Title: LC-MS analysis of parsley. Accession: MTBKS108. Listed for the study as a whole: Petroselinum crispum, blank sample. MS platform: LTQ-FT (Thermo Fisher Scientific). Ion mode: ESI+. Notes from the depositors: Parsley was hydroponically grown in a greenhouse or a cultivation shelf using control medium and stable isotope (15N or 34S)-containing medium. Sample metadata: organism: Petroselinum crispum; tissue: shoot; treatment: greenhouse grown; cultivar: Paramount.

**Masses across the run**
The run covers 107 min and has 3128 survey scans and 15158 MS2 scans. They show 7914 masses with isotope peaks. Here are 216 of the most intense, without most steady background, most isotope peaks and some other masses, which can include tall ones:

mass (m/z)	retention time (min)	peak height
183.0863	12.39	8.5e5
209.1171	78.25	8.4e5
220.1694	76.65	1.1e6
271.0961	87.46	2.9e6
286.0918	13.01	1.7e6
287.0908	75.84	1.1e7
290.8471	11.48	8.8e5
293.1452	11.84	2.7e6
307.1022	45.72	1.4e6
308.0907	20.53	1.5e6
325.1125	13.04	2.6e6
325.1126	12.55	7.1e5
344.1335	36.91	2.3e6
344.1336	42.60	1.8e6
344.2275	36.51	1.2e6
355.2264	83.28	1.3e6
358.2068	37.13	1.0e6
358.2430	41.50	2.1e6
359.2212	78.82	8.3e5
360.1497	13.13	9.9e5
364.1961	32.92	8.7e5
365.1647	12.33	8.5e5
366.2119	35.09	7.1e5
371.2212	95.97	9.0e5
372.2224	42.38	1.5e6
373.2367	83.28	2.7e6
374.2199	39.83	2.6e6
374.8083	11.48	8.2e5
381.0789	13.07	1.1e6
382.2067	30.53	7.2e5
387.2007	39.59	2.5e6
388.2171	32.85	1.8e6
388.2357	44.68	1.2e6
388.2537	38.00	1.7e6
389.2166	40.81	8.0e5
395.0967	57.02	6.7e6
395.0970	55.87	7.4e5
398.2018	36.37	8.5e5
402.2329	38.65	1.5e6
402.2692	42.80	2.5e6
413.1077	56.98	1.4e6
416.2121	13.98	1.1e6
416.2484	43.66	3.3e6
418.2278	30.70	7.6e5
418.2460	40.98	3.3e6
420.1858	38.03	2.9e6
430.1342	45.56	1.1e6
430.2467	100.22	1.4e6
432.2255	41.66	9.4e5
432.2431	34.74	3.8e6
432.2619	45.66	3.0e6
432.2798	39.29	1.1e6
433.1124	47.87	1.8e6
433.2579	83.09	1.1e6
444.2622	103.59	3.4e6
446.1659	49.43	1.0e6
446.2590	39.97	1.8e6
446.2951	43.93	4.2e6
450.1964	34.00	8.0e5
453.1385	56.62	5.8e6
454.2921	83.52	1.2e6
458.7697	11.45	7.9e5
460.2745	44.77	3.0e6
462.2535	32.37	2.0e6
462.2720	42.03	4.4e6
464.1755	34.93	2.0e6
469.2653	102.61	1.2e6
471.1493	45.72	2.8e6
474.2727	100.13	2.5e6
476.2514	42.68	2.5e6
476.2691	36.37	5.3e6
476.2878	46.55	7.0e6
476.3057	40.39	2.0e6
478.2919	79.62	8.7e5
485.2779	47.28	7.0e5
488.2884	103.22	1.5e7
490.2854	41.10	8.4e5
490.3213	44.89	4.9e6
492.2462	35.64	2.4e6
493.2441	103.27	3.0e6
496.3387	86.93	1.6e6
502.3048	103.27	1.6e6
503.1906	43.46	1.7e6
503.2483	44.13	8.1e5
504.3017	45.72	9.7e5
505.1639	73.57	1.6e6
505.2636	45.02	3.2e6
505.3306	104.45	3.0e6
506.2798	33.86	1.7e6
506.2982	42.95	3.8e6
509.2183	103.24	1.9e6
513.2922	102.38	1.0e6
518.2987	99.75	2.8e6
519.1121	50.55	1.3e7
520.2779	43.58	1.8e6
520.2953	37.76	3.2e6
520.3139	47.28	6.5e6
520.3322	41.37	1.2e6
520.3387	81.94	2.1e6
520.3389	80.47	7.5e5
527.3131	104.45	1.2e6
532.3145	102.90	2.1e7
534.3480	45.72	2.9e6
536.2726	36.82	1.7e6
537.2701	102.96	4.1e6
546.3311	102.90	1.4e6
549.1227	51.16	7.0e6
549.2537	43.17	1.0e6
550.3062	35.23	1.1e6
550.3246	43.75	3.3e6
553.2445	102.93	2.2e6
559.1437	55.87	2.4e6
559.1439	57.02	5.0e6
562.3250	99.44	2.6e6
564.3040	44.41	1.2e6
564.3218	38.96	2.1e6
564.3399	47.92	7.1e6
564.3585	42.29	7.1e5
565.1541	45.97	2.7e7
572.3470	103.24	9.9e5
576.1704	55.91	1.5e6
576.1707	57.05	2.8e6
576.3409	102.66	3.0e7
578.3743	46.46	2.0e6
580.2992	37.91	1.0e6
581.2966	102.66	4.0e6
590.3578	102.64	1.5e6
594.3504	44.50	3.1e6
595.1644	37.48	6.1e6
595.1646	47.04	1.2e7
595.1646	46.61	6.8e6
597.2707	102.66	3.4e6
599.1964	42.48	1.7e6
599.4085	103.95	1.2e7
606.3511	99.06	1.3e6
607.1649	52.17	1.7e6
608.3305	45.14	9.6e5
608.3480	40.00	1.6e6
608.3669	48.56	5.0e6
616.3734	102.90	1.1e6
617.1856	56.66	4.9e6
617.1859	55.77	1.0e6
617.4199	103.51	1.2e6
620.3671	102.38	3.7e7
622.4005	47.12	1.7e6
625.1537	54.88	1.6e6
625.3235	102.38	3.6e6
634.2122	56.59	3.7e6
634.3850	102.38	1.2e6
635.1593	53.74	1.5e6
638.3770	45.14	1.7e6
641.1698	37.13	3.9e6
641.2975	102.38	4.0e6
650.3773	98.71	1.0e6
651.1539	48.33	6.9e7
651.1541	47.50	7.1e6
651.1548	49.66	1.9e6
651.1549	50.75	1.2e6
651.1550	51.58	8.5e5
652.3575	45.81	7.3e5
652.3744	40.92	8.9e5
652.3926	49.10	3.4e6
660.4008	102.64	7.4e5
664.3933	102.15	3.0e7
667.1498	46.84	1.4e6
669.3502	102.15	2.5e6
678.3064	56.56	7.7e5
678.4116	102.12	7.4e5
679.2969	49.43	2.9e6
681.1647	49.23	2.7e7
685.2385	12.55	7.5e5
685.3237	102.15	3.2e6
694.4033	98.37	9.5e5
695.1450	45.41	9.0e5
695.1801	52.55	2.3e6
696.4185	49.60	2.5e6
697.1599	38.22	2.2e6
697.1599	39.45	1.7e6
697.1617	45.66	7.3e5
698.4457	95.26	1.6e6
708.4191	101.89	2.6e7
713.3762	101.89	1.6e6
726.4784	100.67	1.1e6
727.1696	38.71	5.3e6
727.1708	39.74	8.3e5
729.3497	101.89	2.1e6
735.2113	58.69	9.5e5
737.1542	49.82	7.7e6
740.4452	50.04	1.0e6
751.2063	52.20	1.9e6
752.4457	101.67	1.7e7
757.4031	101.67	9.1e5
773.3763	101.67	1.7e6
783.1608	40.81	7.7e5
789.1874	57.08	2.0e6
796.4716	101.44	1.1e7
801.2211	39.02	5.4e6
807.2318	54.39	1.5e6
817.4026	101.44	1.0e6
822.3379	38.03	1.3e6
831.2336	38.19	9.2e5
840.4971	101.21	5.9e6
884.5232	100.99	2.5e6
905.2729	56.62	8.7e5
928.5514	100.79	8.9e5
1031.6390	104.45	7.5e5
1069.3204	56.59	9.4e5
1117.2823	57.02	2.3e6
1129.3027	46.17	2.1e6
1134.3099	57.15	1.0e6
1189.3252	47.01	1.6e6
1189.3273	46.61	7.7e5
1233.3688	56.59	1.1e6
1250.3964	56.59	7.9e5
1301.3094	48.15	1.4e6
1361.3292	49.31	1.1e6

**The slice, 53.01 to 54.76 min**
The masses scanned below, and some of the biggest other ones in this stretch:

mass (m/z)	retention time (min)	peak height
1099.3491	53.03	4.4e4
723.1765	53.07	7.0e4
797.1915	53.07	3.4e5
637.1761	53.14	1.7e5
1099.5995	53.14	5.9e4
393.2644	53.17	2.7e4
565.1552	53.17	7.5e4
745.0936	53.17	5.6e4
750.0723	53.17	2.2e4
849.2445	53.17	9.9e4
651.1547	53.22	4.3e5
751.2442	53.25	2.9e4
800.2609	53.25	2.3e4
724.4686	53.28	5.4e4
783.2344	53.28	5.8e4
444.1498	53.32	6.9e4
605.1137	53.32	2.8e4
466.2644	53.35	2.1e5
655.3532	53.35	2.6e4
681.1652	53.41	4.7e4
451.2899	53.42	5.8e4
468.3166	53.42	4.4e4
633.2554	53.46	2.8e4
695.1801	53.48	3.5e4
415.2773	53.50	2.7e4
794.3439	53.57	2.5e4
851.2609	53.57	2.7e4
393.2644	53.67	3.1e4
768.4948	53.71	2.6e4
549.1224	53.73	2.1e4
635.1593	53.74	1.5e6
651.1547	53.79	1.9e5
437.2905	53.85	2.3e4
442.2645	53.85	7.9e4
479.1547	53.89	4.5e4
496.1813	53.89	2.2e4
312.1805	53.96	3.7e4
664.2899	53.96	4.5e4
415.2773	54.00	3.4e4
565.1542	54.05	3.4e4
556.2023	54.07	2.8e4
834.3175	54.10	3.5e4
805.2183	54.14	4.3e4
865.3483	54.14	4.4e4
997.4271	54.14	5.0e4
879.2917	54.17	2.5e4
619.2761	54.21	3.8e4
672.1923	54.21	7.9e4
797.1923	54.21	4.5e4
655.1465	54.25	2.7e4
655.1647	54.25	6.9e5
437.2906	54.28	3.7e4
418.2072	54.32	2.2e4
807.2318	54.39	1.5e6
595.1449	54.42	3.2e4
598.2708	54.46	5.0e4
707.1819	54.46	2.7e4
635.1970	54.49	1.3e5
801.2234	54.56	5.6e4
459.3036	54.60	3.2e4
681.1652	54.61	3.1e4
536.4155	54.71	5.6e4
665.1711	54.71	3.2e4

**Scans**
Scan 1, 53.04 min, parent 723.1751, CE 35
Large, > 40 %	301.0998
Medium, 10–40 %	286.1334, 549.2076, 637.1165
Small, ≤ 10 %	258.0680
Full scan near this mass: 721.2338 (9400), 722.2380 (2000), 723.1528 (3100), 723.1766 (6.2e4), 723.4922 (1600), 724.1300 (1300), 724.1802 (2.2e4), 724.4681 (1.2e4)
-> Formula candidates: C25H40O22P+, score 0.46; C30H36NaO19+, score 0.25; C37H31N4O10S+, score 0.11.

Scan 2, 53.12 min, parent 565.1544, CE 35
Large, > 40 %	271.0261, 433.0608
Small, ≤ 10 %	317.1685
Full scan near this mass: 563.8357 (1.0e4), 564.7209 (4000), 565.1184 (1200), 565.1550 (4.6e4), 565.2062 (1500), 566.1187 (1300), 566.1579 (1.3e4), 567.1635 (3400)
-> Best ion formula, uncertain: C26H29O14+. A better scan would help confirm this.

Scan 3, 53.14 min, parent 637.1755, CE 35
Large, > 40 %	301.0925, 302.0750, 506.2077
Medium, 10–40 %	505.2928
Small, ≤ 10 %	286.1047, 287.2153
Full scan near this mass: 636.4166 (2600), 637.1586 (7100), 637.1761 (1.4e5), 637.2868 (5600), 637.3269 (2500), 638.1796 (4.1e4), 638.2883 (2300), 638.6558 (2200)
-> Best ion formula, uncertain: C29H33O16+. A better scan would help confirm this.

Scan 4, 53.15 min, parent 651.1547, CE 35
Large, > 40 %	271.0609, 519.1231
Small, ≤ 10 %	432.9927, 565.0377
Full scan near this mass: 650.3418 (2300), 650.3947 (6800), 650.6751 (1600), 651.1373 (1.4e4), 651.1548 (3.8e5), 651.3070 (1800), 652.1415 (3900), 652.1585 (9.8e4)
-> Formula candidates: C23H32N4O16P+, score 0.13.

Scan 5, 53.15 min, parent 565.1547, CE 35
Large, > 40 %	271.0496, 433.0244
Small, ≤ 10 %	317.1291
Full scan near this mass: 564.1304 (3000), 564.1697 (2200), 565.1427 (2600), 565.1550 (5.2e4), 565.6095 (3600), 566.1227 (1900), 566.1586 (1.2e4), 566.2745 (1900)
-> Best ion formula, uncertain: C26H29O14+. A better scan would help confirm this. Much of the strong signal is not assigned to this ion.

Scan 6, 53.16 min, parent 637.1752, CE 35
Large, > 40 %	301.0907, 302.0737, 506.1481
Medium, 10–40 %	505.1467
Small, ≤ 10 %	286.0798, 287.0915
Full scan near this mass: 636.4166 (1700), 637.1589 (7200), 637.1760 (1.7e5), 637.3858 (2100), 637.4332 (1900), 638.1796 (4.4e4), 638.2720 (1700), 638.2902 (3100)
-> Best ion formula, uncertain: C29H33O16+.
Peak formulas, by exact mass:
- m/z 301.0907 C13H17O8+
- m/z 287.0915 C16H15O5+

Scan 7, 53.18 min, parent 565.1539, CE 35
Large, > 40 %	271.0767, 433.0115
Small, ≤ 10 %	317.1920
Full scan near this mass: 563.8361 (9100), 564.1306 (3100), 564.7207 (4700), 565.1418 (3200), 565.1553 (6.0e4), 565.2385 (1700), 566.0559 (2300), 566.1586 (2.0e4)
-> Best ion formula, uncertain: C26H29O14+.

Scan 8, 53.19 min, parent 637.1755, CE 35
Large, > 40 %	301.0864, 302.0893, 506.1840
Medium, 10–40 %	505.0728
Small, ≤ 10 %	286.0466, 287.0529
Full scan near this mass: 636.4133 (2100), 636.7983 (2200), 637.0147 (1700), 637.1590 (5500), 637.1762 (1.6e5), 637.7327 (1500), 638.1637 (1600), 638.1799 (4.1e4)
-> Best ion formula, uncertain: C29H33O16+. A better scan would help confirm this. Much of the strong signal is not assigned to this ion.

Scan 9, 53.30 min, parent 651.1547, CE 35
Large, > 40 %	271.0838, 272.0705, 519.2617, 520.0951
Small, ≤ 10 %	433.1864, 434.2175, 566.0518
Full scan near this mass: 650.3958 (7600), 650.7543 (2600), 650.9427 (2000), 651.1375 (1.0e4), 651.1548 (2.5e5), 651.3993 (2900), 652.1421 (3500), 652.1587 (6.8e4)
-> Ion formula C29H31O17+; adduct and structure open. A better scan would help confirm this.

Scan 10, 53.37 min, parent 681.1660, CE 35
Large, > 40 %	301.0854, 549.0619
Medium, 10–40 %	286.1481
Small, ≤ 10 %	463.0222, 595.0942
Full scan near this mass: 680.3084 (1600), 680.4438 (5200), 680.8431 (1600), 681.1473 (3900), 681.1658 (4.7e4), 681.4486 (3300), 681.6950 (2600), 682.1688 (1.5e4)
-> Formula candidates: C22H39N2O18P2+, score 0.34.

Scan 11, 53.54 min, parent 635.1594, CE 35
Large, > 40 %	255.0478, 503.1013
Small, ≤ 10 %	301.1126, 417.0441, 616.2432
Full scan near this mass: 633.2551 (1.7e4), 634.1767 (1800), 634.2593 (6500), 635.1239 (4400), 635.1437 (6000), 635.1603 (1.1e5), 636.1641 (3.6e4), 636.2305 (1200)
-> Formula candidates: C23H32N4O15P+, score 0.11; C21H37N2O16P2+, score 0.08.

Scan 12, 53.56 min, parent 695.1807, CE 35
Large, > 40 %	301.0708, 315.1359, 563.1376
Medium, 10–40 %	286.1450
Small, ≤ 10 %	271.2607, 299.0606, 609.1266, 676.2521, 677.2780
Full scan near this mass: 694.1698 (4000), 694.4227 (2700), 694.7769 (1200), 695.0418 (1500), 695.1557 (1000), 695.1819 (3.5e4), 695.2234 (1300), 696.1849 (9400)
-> Best ion formula, uncertain: C31H35O18+.
Peak formulas, by exact mass:
- m/z 609.1266 C30H25O14+
- m/z 563.1376 C26H27O14+
- m/z 301.0708 C16H13O6+
- m/z 299.0606 C9H15O11+

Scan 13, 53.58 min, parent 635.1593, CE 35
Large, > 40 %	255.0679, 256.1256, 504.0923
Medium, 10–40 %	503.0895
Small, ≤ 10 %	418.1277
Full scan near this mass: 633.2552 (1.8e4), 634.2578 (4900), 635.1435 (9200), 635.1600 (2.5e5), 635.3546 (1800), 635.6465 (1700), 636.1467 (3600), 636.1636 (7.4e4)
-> Formula candidates: C23H32N4O15P+, score 0.08.

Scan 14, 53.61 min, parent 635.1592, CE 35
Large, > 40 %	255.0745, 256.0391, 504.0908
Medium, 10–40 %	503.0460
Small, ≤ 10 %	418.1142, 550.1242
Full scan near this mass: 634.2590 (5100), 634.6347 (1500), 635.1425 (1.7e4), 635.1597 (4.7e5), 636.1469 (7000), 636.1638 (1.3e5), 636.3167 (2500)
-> Formula candidates: C23H32N4O15P+, score 0.14.

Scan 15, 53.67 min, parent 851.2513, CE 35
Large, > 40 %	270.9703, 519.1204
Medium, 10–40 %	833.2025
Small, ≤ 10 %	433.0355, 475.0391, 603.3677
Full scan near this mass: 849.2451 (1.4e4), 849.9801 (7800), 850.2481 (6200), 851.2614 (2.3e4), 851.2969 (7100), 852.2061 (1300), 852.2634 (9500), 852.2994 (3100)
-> Best ion formula, uncertain: C44H44NaO16+.
Peak formulas, by exact mass:
- m/z 519.1204 C33H20NaO5+
- m/z 270.9703 C7H4NaO10+

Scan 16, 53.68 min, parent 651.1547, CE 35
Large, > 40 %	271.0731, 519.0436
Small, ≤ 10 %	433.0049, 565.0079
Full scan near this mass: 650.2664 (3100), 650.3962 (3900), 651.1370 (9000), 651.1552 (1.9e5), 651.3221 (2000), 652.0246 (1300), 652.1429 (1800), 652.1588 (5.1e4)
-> Ion formula C29H31O17+; adduct and structure open. A better scan would help confirm this.

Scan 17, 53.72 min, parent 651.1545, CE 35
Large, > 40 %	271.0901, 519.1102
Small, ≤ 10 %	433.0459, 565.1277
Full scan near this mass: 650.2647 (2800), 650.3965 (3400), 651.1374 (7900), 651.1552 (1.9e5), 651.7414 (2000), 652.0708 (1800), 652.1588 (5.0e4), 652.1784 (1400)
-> Formula candidates: C23H32N4O16P+, score 0.14.

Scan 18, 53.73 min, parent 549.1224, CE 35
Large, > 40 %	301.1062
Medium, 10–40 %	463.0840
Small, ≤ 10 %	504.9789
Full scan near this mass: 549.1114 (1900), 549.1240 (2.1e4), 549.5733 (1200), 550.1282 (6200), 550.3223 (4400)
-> Formula candidates: C23H26NaO14+, score 0.26.

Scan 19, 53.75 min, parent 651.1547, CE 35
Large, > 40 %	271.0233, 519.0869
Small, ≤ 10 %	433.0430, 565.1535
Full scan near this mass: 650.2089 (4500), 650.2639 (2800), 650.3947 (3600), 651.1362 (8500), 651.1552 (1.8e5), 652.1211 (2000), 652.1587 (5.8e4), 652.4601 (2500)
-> Formula candidates: C23H32N4O16P+, score 0.10.

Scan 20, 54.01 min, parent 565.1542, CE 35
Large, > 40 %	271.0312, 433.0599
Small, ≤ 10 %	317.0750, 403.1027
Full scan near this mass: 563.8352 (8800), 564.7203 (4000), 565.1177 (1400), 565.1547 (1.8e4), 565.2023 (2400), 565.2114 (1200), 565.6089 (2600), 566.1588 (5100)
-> Ion formula C26H29O14+; adduct and structure open. A better scan would help confirm this.

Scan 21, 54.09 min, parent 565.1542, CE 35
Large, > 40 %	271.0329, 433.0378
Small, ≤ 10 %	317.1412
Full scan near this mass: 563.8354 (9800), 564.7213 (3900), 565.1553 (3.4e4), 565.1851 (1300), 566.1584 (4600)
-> Ion formula C26H29O14+; adduct and structure open. A better scan would help confirm this. Much of the strong signal is not assigned to this ion.

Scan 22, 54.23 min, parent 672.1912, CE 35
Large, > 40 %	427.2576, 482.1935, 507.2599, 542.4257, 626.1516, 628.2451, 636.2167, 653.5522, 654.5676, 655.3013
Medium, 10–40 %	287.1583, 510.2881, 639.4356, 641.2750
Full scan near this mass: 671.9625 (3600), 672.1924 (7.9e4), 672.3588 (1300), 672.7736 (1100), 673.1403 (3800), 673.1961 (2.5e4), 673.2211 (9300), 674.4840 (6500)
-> Losses from the precursor: HCl to 636.2167, C2H6O to 626.1516.

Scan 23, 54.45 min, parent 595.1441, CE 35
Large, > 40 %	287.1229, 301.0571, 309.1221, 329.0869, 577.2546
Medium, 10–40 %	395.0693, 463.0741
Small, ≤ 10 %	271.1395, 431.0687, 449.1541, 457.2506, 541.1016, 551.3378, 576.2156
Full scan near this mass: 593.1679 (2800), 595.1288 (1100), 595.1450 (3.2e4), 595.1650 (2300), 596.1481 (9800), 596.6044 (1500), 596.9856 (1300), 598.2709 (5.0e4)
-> Best ion formula, uncertain: C30H27O13+. A better scan would help confirm this. Much of the strong signal is not assigned to this ion.

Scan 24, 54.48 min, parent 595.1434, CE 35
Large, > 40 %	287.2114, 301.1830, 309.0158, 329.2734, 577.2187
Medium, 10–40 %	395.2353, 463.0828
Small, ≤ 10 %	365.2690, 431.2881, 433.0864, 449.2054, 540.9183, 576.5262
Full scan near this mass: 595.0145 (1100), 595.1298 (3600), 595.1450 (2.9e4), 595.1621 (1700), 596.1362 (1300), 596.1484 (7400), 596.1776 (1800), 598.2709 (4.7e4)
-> Best ion formula, uncertain: C30H27O13+. A better scan would help confirm this. Much of the strong signal is not assigned to this ion.

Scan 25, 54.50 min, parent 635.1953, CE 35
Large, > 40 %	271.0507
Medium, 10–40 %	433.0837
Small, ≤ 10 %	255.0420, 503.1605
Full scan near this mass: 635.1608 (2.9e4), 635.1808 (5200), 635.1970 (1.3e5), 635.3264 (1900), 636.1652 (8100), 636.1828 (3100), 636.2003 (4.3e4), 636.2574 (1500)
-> Formula candidates: C23H40O18P+, score 0.41.

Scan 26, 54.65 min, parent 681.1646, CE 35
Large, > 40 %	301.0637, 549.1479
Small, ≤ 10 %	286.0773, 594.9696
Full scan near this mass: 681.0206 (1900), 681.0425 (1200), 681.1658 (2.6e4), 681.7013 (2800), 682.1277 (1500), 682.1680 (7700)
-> Formula candidates: C24H34N4O17P+, score 0.15.

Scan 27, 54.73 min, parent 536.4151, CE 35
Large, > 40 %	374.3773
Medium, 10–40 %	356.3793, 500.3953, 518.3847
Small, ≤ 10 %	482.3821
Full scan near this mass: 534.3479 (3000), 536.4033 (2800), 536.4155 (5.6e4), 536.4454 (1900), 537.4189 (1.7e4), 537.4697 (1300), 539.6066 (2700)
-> Losses from the precursor: 2 H2O to 500.3953. Formula candidates: C28H58NO8+, score 0.75. The first would be C28H54O8 as [M+NH4]+. If C28H58NO8+: fragment formulas: 500.3953 C28H54NO6+, 482.3821 C28H52NO5+, 374.3773 C26H48N+.

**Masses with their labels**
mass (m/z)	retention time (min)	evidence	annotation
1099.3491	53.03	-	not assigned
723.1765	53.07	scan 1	not assigned
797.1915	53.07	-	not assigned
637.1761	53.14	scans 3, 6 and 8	tentatively C29H33O16+
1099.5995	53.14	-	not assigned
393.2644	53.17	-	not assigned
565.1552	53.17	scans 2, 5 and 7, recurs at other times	tentatively C26H29O14+ (perhaps background, or a peak's tail)
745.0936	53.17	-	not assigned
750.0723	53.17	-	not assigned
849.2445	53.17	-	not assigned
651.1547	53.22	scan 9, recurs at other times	probably C29H31O17+ (perhaps background, or a peak's tail)
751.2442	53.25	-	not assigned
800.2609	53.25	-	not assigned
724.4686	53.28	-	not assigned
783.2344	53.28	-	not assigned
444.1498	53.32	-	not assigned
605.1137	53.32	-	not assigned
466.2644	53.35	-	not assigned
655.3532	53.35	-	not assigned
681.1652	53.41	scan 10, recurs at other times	not assigned (perhaps background, or a peak's tail)
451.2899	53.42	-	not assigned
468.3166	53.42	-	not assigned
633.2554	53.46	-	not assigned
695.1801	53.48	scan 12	tentatively C31H35O18+
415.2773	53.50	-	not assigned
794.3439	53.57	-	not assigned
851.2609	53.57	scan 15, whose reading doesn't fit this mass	not assigned
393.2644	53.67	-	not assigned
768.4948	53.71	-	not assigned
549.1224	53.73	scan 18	not assigned
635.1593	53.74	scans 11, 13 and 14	not assigned
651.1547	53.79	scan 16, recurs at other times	probably C29H31O17+ (perhaps background, or a peak's tail)
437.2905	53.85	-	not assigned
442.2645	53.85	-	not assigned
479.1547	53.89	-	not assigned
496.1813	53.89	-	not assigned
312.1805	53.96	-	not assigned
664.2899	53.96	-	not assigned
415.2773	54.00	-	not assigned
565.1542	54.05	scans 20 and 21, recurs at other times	probably C26H29O14+ (perhaps background, or a peak's tail)
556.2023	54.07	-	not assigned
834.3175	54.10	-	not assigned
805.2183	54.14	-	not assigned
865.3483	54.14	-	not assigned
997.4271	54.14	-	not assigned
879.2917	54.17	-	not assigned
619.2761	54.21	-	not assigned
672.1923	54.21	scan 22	not assigned
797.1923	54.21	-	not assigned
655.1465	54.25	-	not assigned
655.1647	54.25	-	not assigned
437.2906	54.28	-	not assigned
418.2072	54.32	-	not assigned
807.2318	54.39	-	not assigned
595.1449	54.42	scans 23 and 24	tentatively C30H27O13+ (the spectrum may be mixed)
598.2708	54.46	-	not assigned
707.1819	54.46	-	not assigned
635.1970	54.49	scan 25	not assigned
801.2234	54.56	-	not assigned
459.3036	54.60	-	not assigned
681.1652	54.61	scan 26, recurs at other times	not assigned (perhaps background, or a peak's tail)
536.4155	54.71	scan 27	not assigned
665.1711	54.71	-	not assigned